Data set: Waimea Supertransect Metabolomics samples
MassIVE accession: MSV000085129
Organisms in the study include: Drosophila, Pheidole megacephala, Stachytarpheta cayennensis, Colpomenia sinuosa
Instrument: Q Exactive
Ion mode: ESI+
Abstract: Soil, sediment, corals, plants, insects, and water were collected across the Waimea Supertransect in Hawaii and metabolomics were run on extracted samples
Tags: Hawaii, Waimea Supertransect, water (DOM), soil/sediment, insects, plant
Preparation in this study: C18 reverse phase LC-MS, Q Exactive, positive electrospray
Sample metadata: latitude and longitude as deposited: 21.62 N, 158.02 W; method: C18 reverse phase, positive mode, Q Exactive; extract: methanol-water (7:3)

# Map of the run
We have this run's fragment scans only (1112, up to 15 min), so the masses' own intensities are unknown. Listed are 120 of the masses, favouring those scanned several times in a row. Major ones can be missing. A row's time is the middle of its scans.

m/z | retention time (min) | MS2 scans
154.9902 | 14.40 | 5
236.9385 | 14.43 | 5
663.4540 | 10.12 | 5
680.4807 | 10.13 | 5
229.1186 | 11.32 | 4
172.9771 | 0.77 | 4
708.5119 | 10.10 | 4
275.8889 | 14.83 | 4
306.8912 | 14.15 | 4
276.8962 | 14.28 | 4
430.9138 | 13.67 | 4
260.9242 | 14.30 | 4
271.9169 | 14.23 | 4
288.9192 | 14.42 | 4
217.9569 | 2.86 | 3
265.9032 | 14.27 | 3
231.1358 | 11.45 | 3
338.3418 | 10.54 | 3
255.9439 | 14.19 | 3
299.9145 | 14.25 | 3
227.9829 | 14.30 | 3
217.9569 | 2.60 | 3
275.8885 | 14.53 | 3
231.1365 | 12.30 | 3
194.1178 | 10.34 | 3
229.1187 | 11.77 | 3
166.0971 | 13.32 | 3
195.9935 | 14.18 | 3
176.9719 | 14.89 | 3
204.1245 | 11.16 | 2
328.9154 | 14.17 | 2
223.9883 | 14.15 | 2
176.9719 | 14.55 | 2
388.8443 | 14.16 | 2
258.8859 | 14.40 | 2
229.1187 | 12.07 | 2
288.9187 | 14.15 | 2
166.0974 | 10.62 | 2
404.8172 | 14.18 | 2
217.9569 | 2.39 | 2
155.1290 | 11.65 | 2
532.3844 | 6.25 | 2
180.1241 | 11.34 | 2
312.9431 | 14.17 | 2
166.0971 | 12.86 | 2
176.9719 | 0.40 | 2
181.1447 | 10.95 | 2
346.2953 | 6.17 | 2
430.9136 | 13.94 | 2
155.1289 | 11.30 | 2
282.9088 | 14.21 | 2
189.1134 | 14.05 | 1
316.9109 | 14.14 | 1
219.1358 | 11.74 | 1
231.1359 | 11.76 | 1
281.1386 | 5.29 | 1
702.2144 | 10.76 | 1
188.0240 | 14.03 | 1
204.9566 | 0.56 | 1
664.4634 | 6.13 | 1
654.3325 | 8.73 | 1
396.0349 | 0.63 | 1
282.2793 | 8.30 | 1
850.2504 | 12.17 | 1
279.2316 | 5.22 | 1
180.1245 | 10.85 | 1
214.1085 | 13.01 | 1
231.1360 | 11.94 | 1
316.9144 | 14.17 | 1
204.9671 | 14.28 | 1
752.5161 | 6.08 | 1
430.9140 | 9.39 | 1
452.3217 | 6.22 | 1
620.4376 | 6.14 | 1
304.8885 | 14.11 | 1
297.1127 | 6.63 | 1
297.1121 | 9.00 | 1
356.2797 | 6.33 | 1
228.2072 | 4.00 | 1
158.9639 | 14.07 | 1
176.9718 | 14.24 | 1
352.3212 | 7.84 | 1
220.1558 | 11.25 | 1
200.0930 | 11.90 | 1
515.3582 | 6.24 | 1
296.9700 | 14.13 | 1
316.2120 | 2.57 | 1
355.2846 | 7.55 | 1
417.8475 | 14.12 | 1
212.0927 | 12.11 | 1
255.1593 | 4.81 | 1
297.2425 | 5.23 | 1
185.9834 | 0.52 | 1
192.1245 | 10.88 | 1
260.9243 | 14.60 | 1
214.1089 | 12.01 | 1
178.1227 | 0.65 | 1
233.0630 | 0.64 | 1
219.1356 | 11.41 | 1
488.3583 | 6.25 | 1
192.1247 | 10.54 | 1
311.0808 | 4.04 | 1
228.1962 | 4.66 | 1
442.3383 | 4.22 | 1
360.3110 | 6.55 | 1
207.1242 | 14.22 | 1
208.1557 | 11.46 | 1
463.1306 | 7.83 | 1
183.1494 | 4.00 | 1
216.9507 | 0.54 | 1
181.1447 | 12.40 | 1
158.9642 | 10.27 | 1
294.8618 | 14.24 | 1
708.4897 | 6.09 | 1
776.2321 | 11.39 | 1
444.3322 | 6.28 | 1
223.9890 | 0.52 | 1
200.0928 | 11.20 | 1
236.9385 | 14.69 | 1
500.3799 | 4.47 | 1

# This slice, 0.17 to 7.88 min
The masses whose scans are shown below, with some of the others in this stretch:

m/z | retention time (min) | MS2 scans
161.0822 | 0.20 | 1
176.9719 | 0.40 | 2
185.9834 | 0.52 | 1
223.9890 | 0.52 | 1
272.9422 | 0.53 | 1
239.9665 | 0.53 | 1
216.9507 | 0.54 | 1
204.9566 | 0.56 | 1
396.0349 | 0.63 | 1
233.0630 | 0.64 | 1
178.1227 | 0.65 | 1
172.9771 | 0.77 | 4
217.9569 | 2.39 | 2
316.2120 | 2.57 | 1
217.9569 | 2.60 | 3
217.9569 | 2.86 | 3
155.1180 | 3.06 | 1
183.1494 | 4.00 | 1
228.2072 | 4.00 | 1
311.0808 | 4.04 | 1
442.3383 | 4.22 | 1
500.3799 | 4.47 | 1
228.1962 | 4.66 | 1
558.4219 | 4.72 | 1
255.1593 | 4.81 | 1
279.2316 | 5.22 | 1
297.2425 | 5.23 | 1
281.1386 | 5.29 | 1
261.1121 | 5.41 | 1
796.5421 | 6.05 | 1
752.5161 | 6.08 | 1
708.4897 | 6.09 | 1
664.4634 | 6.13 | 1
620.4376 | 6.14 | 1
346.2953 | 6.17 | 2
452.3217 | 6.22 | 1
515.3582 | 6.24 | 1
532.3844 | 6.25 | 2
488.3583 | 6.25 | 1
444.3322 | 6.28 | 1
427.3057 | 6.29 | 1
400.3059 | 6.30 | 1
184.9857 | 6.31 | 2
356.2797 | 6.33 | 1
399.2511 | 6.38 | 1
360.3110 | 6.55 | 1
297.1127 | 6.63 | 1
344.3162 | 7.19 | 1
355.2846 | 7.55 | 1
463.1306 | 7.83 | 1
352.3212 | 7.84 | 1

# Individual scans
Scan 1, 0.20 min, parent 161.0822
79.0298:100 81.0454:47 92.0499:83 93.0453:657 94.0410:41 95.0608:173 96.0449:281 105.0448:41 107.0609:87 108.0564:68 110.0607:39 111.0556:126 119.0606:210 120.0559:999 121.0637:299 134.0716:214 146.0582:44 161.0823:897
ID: Composition C8H9N4+; not identified further.
Peak assignments:
- m/z 161.0823 C8H9N4+ precursor
- m/z 134.0716 C7H8N3+ (HCN lost)
- m/z 121.0637 C6H7N3+•
- m/z 120.0559 C6H6N3+ (C2H3N lost)
- m/z 119.0606 C7H7N2+ (CH2N2 lost)
- m/z 108.0564 C5H6N3+ (C3H3N lost)
- m/z 107.0609 C6H7N2+ (C2H2N2 lost)
- m/z 105.0448 C6H5N2+ (C2H4N2 lost)
- m/z 95.0608 C5H7N2+ (C3H2N2 lost)
- m/z 94.0410 C4H4N3+ (C4H5N lost)
- m/z 93.0453 C5H5N2+ (C3H4N2 lost)
- m/z 92.0499 C6H6N+ (C2H3N3 lost)
- m/z 81.0454 C4H5N2+ (C4H4N2 lost)
- m/z 79.0298 C4H3N2+ (C4H6N2 lost)

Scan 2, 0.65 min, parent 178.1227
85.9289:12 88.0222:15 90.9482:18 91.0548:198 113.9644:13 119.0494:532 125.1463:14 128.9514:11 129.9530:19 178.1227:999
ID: Composition C11H16NO+; not identified further.
Chance of each structure for C11H16NO [M]+:
- 0.51 trimethyl(phenacyl)azanium, C[N+](C)(C)CC(=O)c1ccccc1
- 0.49 not listed
Peak assignments:
- m/z 178.1227 C11H16NO+ precursor
- m/z 119.0494 C8H7O+ (C3H9N lost)
- m/z 91.0548 C7H7+ (C4H9NO lost)

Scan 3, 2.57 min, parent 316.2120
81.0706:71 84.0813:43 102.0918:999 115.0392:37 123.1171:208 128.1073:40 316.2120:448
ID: Ion C16H30NO5+, likely [M+H]+ of C16H29NO5; structure open.
Chance of each structure for C16H29NO5 [M+H]+:
- 0.11 COC(=O)CCC(=O)OCCN1C(C)(C)CC(O)CC1(C)C
- 0.03 CC1(C)CC(OC(=O)CCCC(=O)O)CC(C)(C)N1CCO (in silico)
- 0.03 COC(=O)CCC(=O)OC1CC(C)(C)N(CCO)C(C)(C)C1 (in silico)
- 0.83 not listed
Peak assignments:
- m/z 316.2120 C16H30NO5+ precursor
- m/z 128.1073 C7H14NO+ (C9H16O4 lost)
- m/z 123.1171 C9H15+ (C7H15NO5 lost)
- m/z 102.0918 C5H12NO+
- m/z 84.0813 C5H10N+
- m/z 81.0706 C6H9+

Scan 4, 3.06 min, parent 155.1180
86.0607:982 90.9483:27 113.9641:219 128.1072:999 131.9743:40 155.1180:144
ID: Ion C8H15N2O+, likely [M+H]+ of C8H14N2O; structure open.
Chance of each structure for C8H14N2O [M+H]+:
- 0.14 4-propan-2-ylmorpholine-3-carbonitrile, CC(C)N1CCOCC1C#N
- 0.03 2-methyl-2-morpholin-4-ylpropanenitrile, CC(C)(C#N)N1CCOCC1
- 0.83 not listed
Peak assignments:
- m/z 155.1180 C8H15N2O+ precursor
- m/z 128.1072 C7H14NO+ (HCN lost)
- m/z 86.0607 C4H8NO+ (C4H7N lost)

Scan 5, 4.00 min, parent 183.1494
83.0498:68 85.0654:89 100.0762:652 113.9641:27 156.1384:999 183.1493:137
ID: Composition C10H19N2O+; not identified further.
Peak assignments:
- m/z 183.1493 C10H19N2O+ precursor
- m/z 156.1384 C9H18NO+ (HCN lost)
- m/z 100.0762 C5H10NO+ (C5H9N lost)
- m/z 85.0654 C5H9O+ (C5H10N2 lost)
- m/z 83.0498 C5H7O+ (C5H12N2 lost)

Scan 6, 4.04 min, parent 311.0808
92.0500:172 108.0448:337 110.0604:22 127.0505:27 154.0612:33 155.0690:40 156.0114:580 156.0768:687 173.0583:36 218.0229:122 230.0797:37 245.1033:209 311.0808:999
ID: C12H14N4O4S, seen as [M+H]+. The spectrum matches Sulfadimethoxine, N(c1cc(OC)nc(OC)n1)S(=O)(=O)c1ccc(N)cc1 (MSI level 2).
Peak assignments:
- m/z 311.0808 C12H15N4O4S+ precursor
- m/z 245.1033 C12H13N4O2+ (H2O2S lost)
- m/z 218.0229 C6H8N3O4S+ (piece *S(=O)(=O)Nc1cc(OC)nc(OC)n1)
- m/z 156.0768 C6H10N3O2+ (piece *Nc1cc(OC)nc(OC)n1)
- m/z 156.0114 C6H6NO2S+ (piece *S(=O)(=O)c1ccc(N)cc1)
- m/z 154.0612 C6H8N3O2+ (piece *Nc1cc(OC)nc(OC)n1)
- m/z 127.0505 C5H7N2O2+ (C7H8N2O2S lost)
- m/z 110.0604 C6H8NO+
- m/z 108.0448 C6H6NO+
- m/z 92.0500 C6H6N+ (piece *c1ccc(N)cc1)

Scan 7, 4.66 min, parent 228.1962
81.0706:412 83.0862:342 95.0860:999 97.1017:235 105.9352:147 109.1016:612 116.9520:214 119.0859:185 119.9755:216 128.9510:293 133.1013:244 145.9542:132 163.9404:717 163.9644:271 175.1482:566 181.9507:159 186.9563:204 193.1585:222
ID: Composition C13H26NO2+; not identified further. Likely class: Fatty Acyls.
Peak assignments:
- m/z 193.1585 C13H21O+ (H2O + NH3 lost)
- m/z 175.1482 C13H19+ (2 H2O + NH3 lost)
- m/z 133.1013 C10H13+
- m/z 119.0859 C9H11+
- m/z 109.1016 C8H13+ (C5H13NO2 lost)
- m/z 97.1017 C7H13+ (C6H13NO2 lost)
- m/z 95.0860 C7H11+ (C6H15NO2 lost)
- m/z 83.0862 C6H11+ (C7H15NO2 lost)
- m/z 81.0706 C6H9+ (C7H17NO2 lost)

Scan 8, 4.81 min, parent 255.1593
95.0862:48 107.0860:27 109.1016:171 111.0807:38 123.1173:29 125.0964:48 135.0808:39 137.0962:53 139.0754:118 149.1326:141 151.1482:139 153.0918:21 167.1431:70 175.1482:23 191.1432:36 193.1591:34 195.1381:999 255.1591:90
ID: Composition C14H23O4+; not identified further.
Peak assignments:
- m/z 255.1591 C14H23O4+ precursor
- m/z 195.1381 C12H19O2+ (C2H4O2 lost)
- m/z 167.1431 C11H19O+ (C3H4O3 lost)
- m/z 151.1482 C11H19+ (C3H4O4 lost)
- m/z 149.1326 C11H17+ (C3H6O4 lost)
- m/z 139.0754 C8H11O2+ (C6H12O2 lost)
- m/z 137.0962 C9H13O+ (C5H10O3 lost)
- m/z 125.0964 C8H13O+ (C6H10O3 lost)
- m/z 109.1016 C8H13+ (C6H10O4 lost)
- m/z 95.0862 C7H11+ (C7H12O4 lost)

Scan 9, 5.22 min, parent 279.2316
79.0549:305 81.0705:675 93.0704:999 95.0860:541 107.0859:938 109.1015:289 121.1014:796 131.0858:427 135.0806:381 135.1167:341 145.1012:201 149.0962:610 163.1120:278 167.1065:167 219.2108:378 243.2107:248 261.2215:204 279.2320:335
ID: Composition C18H31O2+; not identified further.
Peak assignments:
- m/z 279.2320 C18H31O2+ precursor
- m/z 261.2215 C18H29O+ (H2O lost)
- m/z 243.2107 C18H27+ (2 H2O lost)
- m/z 219.2108 C16H27+ (C2H4O2 lost)
- m/z 167.1065 C10H15O2+ (C8H16 lost)
- m/z 163.1120 C11H15O+ (C7H16O lost)
- m/z 149.0962 C10H13O+ (C8H18O lost)
- m/z 145.1012 C11H13+
- m/z 135.1167 C10H15+ (C8H16O2 lost)
- m/z 135.0806 C9H11O+ (C9H20O lost)
- m/z 131.0858 C10H11+
- m/z 121.1014 C9H13+ (C9H18O2 lost)
- m/z 109.1015 C8H13+ (C10H18O2 lost)
- m/z 107.0859 C8H11+ (C10H20O2 lost)
- m/z 95.0860 C7H11+ (C11H20O2 lost)
- m/z 93.0704 C7H9+ (C11H22O2 lost)
- m/z 81.0705 C6H9+ (C12H22O2 lost)
- m/z 79.0549 C6H7+

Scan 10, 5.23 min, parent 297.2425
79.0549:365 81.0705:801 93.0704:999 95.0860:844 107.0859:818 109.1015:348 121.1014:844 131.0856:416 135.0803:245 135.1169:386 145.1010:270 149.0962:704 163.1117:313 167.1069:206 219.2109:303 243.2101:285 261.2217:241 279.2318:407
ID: Composition C18H33O3+; not identified further.
Peak assignments:
- m/z 279.2318 C18H31O2+ (H2O lost)
- m/z 261.2217 C18H29O+ (2 H2O lost)
- m/z 219.2109 C16H27+ (C2H6O3 lost)
- m/z 167.1069 C10H15O2+ (C8H18O lost)
- m/z 163.1117 C11H15O+
- m/z 149.0962 C10H13O+
- m/z 145.1010 C11H13+
- m/z 135.1169 C10H15+ (C8H18O3 lost)
- m/z 135.0803 C9H11O+
- m/z 131.0856 C10H11+
- m/z 121.1014 C9H13+ (C9H20O3 lost)
- m/z 109.1015 C8H13+ (C10H20O3 lost)
- m/z 107.0859 C8H11+ (C10H22O3 lost)
- m/z 95.0860 C7H11+
- m/z 93.0704 C7H9+
- m/z 81.0705 C6H9+
- m/z 79.0549 C6H7+

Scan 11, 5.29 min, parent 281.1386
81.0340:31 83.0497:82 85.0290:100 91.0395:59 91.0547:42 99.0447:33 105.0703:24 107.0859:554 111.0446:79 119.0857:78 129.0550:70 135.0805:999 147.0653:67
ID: Composition C15H21O5+; not identified further.
Chance of each structure for C15H22O6 [M+H-H2O]+:
- 0.09 Cc1ccc(C2OC(CO)C(O)C(C(O)CO)O2)cc1C
- 0.05 Cc1ccc(C2OCC(O)C(C(O)C(O)CO)O2)c(C)c1
- 0.86 not listed
Peak assignments:
- m/z 147.0653 C6H11O4+ (C9H10O lost)
- m/z 135.0805 C9H11O+ (C6H10O4 lost)
- m/z 129.0550 C6H9O3+ (C9H12O2 lost)
- m/z 119.0857 C9H11+ (C6H10O5 lost)
- m/z 111.0446 C6H7O2+ (C9H14O3 lost)
- m/z 107.0859 C8H11+ (C7H10O5 lost)
- m/z 91.0547 C7H7+ (C8H14O5 lost)
- m/z 91.0395 C3H7O3+ (C12H14O2 lost)
- m/z 85.0290 C4H5O2+ (C11H16O3 lost)
- m/z 83.0497 C5H7O+ (C10H14O4 lost)

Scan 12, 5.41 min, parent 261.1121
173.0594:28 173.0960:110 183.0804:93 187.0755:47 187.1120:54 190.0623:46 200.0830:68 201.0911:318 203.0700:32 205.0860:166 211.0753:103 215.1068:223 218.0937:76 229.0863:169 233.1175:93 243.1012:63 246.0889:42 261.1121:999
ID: Composition C15H17O4+; not identified further.
Peak assignments:
- m/z 261.1121 C15H17O4+ precursor
- m/z 246.0889 C14H14O4+•
- m/z 233.1175 C14H17O3+ (CO lost)
- m/z 229.0863 C14H13O3+ (CH4O lost)
- m/z 218.0937 C13H14O3+•
- m/z 215.1068 C14H15O2+ (CH2O2 lost)
- m/z 211.0753 C14H11O2+
- m/z 205.0860 C12H13O3+ (C3H4O lost)
- m/z 201.0911 C13H13O2+ (C2H4O2 lost)
- m/z 200.0830 C13H12O2+•
- m/z 190.0623 C11H10O3+•
- m/z 187.1120 C13H15O+ (C2H2O3 lost)
- m/z 187.0755 C12H11O2+ (C3H6O2 lost)
- m/z 183.0804 C13H11O+ (C2H6O3 lost)
- m/z 173.0960 C12H13O+ (C3H4O3 lost)

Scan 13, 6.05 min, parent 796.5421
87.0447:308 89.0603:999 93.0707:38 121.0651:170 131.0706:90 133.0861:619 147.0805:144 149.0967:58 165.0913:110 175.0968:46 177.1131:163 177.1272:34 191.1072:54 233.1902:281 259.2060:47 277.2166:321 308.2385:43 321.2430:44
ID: Ion C40H78NO14+, likely [M+NH4]+ of C40H74O14; structure open.
Chance of each structure for C40H74O14 [M+NH4]+:
- 0.48 Triton X-100.13, CC(C)(C)CC(C)(C)c1ccc(OCCOCCOCCOCCOCCOCCOCCOCCOCCOCCOCCOCCOCCO)cc1
- 0.15 CCCCCCCCc1ccc(OCCOCCOCCOCCOCCOCCOCCOCCOCCOCCOCCOCCOCCO)cc1
- 0.37 not listed
Peak assignments:
- m/z 321.2430 C20H33O3+
- m/z 308.2385 C22H30N+
- m/z 277.2166 C18H29O2+
- m/z 259.2060 C18H27O+
- m/z 233.1902 C16H25O+
- m/z 191.1072 C12H15O2+
- m/z 177.1131 C8H17O4+
- m/z 175.0968 C8H15O4+
- m/z 165.0913 C10H13O2+
- m/z 149.0967 C10H13O+
- m/z 147.0805 C10H11O+
- m/z 133.0861 C6H13O3+
- m/z 131.0706 C6H11O3+
- m/z 121.0651 C8H9O+
- m/z 89.0603 C4H9O2+
- m/z 87.0447 C4H7O2+

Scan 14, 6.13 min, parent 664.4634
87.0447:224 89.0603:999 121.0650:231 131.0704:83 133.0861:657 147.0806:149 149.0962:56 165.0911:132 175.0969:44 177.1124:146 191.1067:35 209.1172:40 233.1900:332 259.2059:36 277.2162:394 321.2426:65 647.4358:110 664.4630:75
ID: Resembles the [M+NH4]+ spectrum of Nonoxynol-9 (CCCCCCCCCc1ccc(OCCOCCOCCOCCOCCOCCOCCOCCOCCO)cc1, m/z 634.4525); the precursor differs by +CH2O. (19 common, 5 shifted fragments) So [M+NH4]+ of C34H62O11. Treat the relationship as a lead only.
Peak assignments:
- m/z 664.4630 C34H66NO11+ precursor
- m/z 321.2426 C20H33O3+
- m/z 277.2162 C18H29O2+
- m/z 209.1172 C12H17O3+
- m/z 191.1067 C12H15O2+
- m/z 177.1124 C8H17O4+
- m/z 175.0969 C8H15O4+
- m/z 165.0911 C10H13O2+
- m/z 149.0962 C10H13O+
- m/z 147.0806 C10H11O+
- m/z 133.0861 C6H13O3+
- m/z 131.0704 C6H11O3+
- m/z 121.0650 C8H9O+
- m/z 89.0603 C4H9O2+
- m/z 87.0447 C4H7O2+

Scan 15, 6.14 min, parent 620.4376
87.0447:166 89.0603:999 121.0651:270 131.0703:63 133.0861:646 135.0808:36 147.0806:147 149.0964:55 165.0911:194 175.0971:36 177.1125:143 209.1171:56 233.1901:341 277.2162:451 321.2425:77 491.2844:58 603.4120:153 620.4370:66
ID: Level 3: related to the [M+NH4]+ ion of Nonoxynol-9, CCCCCCCCCc1ccc(OCCOCCOCCOCCOCCOCCOCCOCCOCCO)cc1, with -CH2 (-14.0157 Da). (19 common, 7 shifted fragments) So [M+NH4]+ of C32H58O10. Probably one CH2 fewer (demethylated form or lower homolog); the site is not known. The link is tentative.
Peak assignments:
- m/z 620.4370 C32H62NO10+ precursor
- m/z 603.4120 C32H59O10+ (NH3 lost)
- m/z 321.2425 C20H33O3+
- m/z 277.2162 C18H29O2+
- m/z 233.1901 C16H25O+
- m/z 209.1171 C12H17O3+
- m/z 177.1125 C8H17O4+
- m/z 175.0971 C8H15O4+
- m/z 165.0911 C10H13O2+
- m/z 149.0964 C10H13O+
- m/z 147.0806 C10H11O+
- m/z 135.0808 C9H11O+
- m/z 133.0861 C6H13O3+
- m/z 131.0703 C6H11O3+
- m/z 121.0651 C8H9O+
- m/z 89.0603 C4H9O2+
- m/z 87.0447 C4H7O2+

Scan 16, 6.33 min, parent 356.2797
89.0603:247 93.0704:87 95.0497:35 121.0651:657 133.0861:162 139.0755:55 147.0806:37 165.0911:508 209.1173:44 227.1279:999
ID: Composition C20H38NO4+; not identified further.
Peak assignments:
- m/z 227.1279 C12H19O4+ (C8H19N lost)
- m/z 165.0911 C10H13O2+
- m/z 139.0755 C8H11O2+
- m/z 121.0651 C8H9O+
- m/z 93.0704 C7H9+

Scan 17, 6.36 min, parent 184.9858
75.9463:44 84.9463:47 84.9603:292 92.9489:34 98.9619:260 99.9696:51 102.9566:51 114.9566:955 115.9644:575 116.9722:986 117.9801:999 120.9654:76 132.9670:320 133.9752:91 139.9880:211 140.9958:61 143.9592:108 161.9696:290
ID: Reads as inorganic or metal-containing ion.

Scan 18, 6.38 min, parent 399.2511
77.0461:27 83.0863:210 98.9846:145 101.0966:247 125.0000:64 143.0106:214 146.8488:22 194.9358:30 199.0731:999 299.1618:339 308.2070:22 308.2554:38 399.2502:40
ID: [M+H]+ of Tri(butoxyethyl)phosphate (C18H39O7P); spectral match. O(CCCC)CCOP(=O)(OCCOCCCC)OCCOCCCC.
Peak assignments:
- m/z 399.2502 C18H40O7P+ precursor
- m/z 299.1618 C12H28O6P+ (piece *OP(=O)(OCCOCCCC)OCCOCCCC)
- m/z 199.0731 C6H16O5P+
- m/z 143.0106 C2H8O5P+
- m/z 125.0000 C2H6O4P+
- m/z 101.0966 C6H13O+ (piece *CCOCCCC)
- m/z 98.9846 H4O4P+
- m/z 83.0863 C6H11+

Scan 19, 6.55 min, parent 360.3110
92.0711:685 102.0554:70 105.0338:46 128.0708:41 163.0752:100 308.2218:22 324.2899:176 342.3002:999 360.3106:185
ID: Ion C20H42NO4+, likely [M+H]+ of C20H41NO4; structure open.

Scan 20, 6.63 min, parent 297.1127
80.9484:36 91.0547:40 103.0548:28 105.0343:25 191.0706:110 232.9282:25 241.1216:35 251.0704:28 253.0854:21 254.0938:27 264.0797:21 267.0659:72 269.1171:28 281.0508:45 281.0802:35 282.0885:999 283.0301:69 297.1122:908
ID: Ion C18H17O4+, likely [M+H]+ of C18H16O4; structure open.

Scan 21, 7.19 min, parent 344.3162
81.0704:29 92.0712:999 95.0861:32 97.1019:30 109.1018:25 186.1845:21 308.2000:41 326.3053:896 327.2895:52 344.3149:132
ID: Ion C20H42NO3+, likely [M+H]+ of C20H41NO3; structure open.
Peak assignments:
- m/z 344.3149 C20H42NO3+ precursor
- m/z 327.2895 C20H39O3+ (NH3 lost)
- m/z 92.0712 C3H10NO2+

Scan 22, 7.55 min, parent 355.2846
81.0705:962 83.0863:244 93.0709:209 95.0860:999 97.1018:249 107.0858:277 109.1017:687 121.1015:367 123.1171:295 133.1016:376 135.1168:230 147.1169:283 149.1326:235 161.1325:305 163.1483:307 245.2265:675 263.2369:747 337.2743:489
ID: Ion C21H39O4+, likely [M+H]+ of C21H38O4; structure open.
Peak assignments:
- m/z 337.2743 C21H37O3+ (H2O lost)
- m/z 245.2265 C18H29+
- m/z 163.1483 C12H19+ (C9H20O4 lost)
- m/z 161.1325 C12H17+
- m/z 149.1326 C11H17+
- m/z 147.1169 C11H15+
- m/z 135.1168 C10H15+
- m/z 133.1016 C10H13+
- m/z 123.1171 C9H15+
- m/z 121.1015 C9H13+
- m/z 109.1017 C8H13+
- m/z 107.0858 C8H11+
- m/z 97.1018 C7H13+
- m/z 95.0860 C7H11+
- m/z 93.0709 C7H9+
- m/z 83.0863 C6H11+
- m/z 81.0705 C6H9+

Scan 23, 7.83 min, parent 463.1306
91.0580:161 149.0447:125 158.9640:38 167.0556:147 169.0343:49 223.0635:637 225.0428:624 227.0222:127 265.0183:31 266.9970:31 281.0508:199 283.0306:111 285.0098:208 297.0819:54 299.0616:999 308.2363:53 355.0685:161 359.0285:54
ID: C23H25F3N2O5S, [M+H-2H2O]+, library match (level 2). SMILES CC1CN(c2ccc(OC(F)(F)F)cc2)CC(C)N1S(=O)(=O)c1cccc2c1CC(C(=O)O)C2.
Peak assignments:
- m/z 355.0685 C19H14FNO3S+•
- m/z 299.0616 C16H13NO3S+•
- m/z 283.0306 C15H9NO3S+•
- m/z 281.0508 C16H11NO2S+•
- m/z 223.0635 C14H9NO2+•
- m/z 91.0580 C4H11S+

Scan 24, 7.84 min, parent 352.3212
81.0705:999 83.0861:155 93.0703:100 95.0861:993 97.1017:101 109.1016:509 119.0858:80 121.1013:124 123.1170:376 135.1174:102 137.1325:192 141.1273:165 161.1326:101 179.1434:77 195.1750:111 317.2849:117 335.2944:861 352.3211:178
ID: A weak lead: FA 22:3, C22H38O2, [M+NH4]+.
Peak assignments:
- m/z 352.3211 C22H42NO2+ precursor
- m/z 317.2849 C22H37O+ (H2O + NH3 lost)
- m/z 195.1750 C13H23O+ (C9H19NO lost)
- m/z 179.1434 C12H19O+ (C10H23NO lost)
- m/z 161.1326 C12H17+
- m/z 141.1273 C9H17O+
- m/z 137.1325 C10H17+
- m/z 135.1174 C10H15+
- m/z 123.1170 C9H15+
- m/z 121.1013 C9H13+
- m/z 119.0858 C9H11+
- m/z 109.1016 C8H13+
- m/z 97.1017 C7H13+
- m/z 95.0861 C7H11+
- m/z 93.0703 C7H9+
- m/z 83.0861 C6H11+
- m/z 81.0705 C6H9+

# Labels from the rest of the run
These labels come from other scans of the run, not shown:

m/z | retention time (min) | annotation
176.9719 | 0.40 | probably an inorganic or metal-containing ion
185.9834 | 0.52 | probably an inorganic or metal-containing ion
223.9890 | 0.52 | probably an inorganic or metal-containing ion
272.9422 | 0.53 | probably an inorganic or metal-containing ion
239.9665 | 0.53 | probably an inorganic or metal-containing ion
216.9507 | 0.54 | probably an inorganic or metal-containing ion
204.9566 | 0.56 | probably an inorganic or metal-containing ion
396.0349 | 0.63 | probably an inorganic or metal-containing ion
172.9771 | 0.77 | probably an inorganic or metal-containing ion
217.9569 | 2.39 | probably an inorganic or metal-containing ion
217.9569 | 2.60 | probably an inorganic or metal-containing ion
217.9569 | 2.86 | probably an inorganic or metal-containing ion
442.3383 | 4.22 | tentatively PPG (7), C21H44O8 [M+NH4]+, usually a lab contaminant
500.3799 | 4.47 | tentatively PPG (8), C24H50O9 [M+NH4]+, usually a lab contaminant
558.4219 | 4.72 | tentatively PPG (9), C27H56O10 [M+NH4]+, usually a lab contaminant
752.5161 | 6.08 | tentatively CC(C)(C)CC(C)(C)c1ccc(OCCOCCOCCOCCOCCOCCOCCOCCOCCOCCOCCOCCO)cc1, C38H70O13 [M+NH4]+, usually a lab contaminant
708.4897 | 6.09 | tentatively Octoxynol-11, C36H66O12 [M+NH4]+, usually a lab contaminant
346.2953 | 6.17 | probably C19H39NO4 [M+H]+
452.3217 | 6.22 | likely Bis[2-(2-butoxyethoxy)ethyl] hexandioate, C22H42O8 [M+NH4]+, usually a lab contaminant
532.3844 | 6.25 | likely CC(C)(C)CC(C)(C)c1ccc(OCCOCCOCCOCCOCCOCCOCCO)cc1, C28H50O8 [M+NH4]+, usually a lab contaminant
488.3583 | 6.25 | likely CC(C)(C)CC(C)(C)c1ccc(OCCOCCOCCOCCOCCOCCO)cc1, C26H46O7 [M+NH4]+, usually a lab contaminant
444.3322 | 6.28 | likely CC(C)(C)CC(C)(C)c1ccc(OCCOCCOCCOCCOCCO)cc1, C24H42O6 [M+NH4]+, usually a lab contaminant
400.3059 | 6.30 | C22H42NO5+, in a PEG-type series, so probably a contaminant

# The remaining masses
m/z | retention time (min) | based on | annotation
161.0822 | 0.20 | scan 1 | C8H9N4+
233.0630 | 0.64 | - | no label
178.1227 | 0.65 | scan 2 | C11H16NO+
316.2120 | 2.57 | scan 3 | probably C16H29NO5 [M+H]+
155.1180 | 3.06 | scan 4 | probably C8H14N2O [M+H]+
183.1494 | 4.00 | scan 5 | C10H19N2O+
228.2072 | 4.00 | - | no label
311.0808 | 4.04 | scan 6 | putatively Sulfadimethoxine, C12H14N4O4S [M+H]+, often an added standard
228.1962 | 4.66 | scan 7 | C13H26NO2+
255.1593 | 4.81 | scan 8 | C14H23O4+
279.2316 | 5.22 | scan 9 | C18H31O2+
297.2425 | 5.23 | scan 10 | C18H33O3+
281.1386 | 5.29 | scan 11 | C15H21O5+
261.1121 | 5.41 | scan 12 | C15H17O4+
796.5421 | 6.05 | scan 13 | probably C40H74O14 [M+NH4]+, in a PEG-type series, so probably a contaminant
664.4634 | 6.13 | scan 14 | probably C34H62O11 [M+NH4]+, in a PEG-type series, so probably a contaminant
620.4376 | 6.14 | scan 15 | probably C32H58O10 [M+NH4]+, in a PEG-type series, so probably a contaminant
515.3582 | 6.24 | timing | probably [M+H]+ of the molecule that gives 532.3844 (C28H50O8), usually a lab contaminant
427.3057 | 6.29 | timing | probably [M+H]+ of the molecule that gives 444.3322 (likely CC(C)(C)CC(C)(C)c1ccc(OCCOCCOCCOCCOCCO)cc1), usually a lab contaminant
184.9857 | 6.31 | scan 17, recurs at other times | probably an inorganic or metal-containing ion (perhaps background, or a peak's tail)
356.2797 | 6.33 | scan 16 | C20H38NO4+, in a PEG-type series, so probably a contaminant
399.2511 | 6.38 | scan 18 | putatively Tri(butoxyethyl)phosphate, C18H39O7P [M+H]+, usually a lab contaminant
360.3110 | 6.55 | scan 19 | probably C20H41NO4 [M+H]+
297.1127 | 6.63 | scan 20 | probably C18H16O4 [M+H]+
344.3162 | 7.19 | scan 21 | probably C20H41NO3 [M+H]+
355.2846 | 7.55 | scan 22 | probably C21H38O4 [M+H]+
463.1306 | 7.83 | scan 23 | putatively CC1CN(c2ccc(OC(F)(F)F)cc2)CC(C)N1S(=O)(=O)c1cccc2c1CC(C(=O)O)C2, C23H25F3N2O5S [M+H-2H2O]+
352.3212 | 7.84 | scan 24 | tentatively FA 22:3, C22H38O2 [M+NH4]+

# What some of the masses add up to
- At 6.25 min, 2 masses probably come from one molecule, likely CC(C)(C)CC(C)(C)c1ccc(OCCOCCOCCOCCOCCOCCOCCO)cc1 (C28H50O8), usually a lab contaminant: 532.3844 [M+NH4]+ and 515.3582 [M+H]+.
- At 6.28 min, 2 masses probably come from one molecule, likely CC(C)(C)CC(C)(C)c1ccc(OCCOCCOCCOCCOCCO)cc1 (C24H42O6), usually a lab contaminant: 444.3322 [M+NH4]+ and 427.3057 [M+H]+.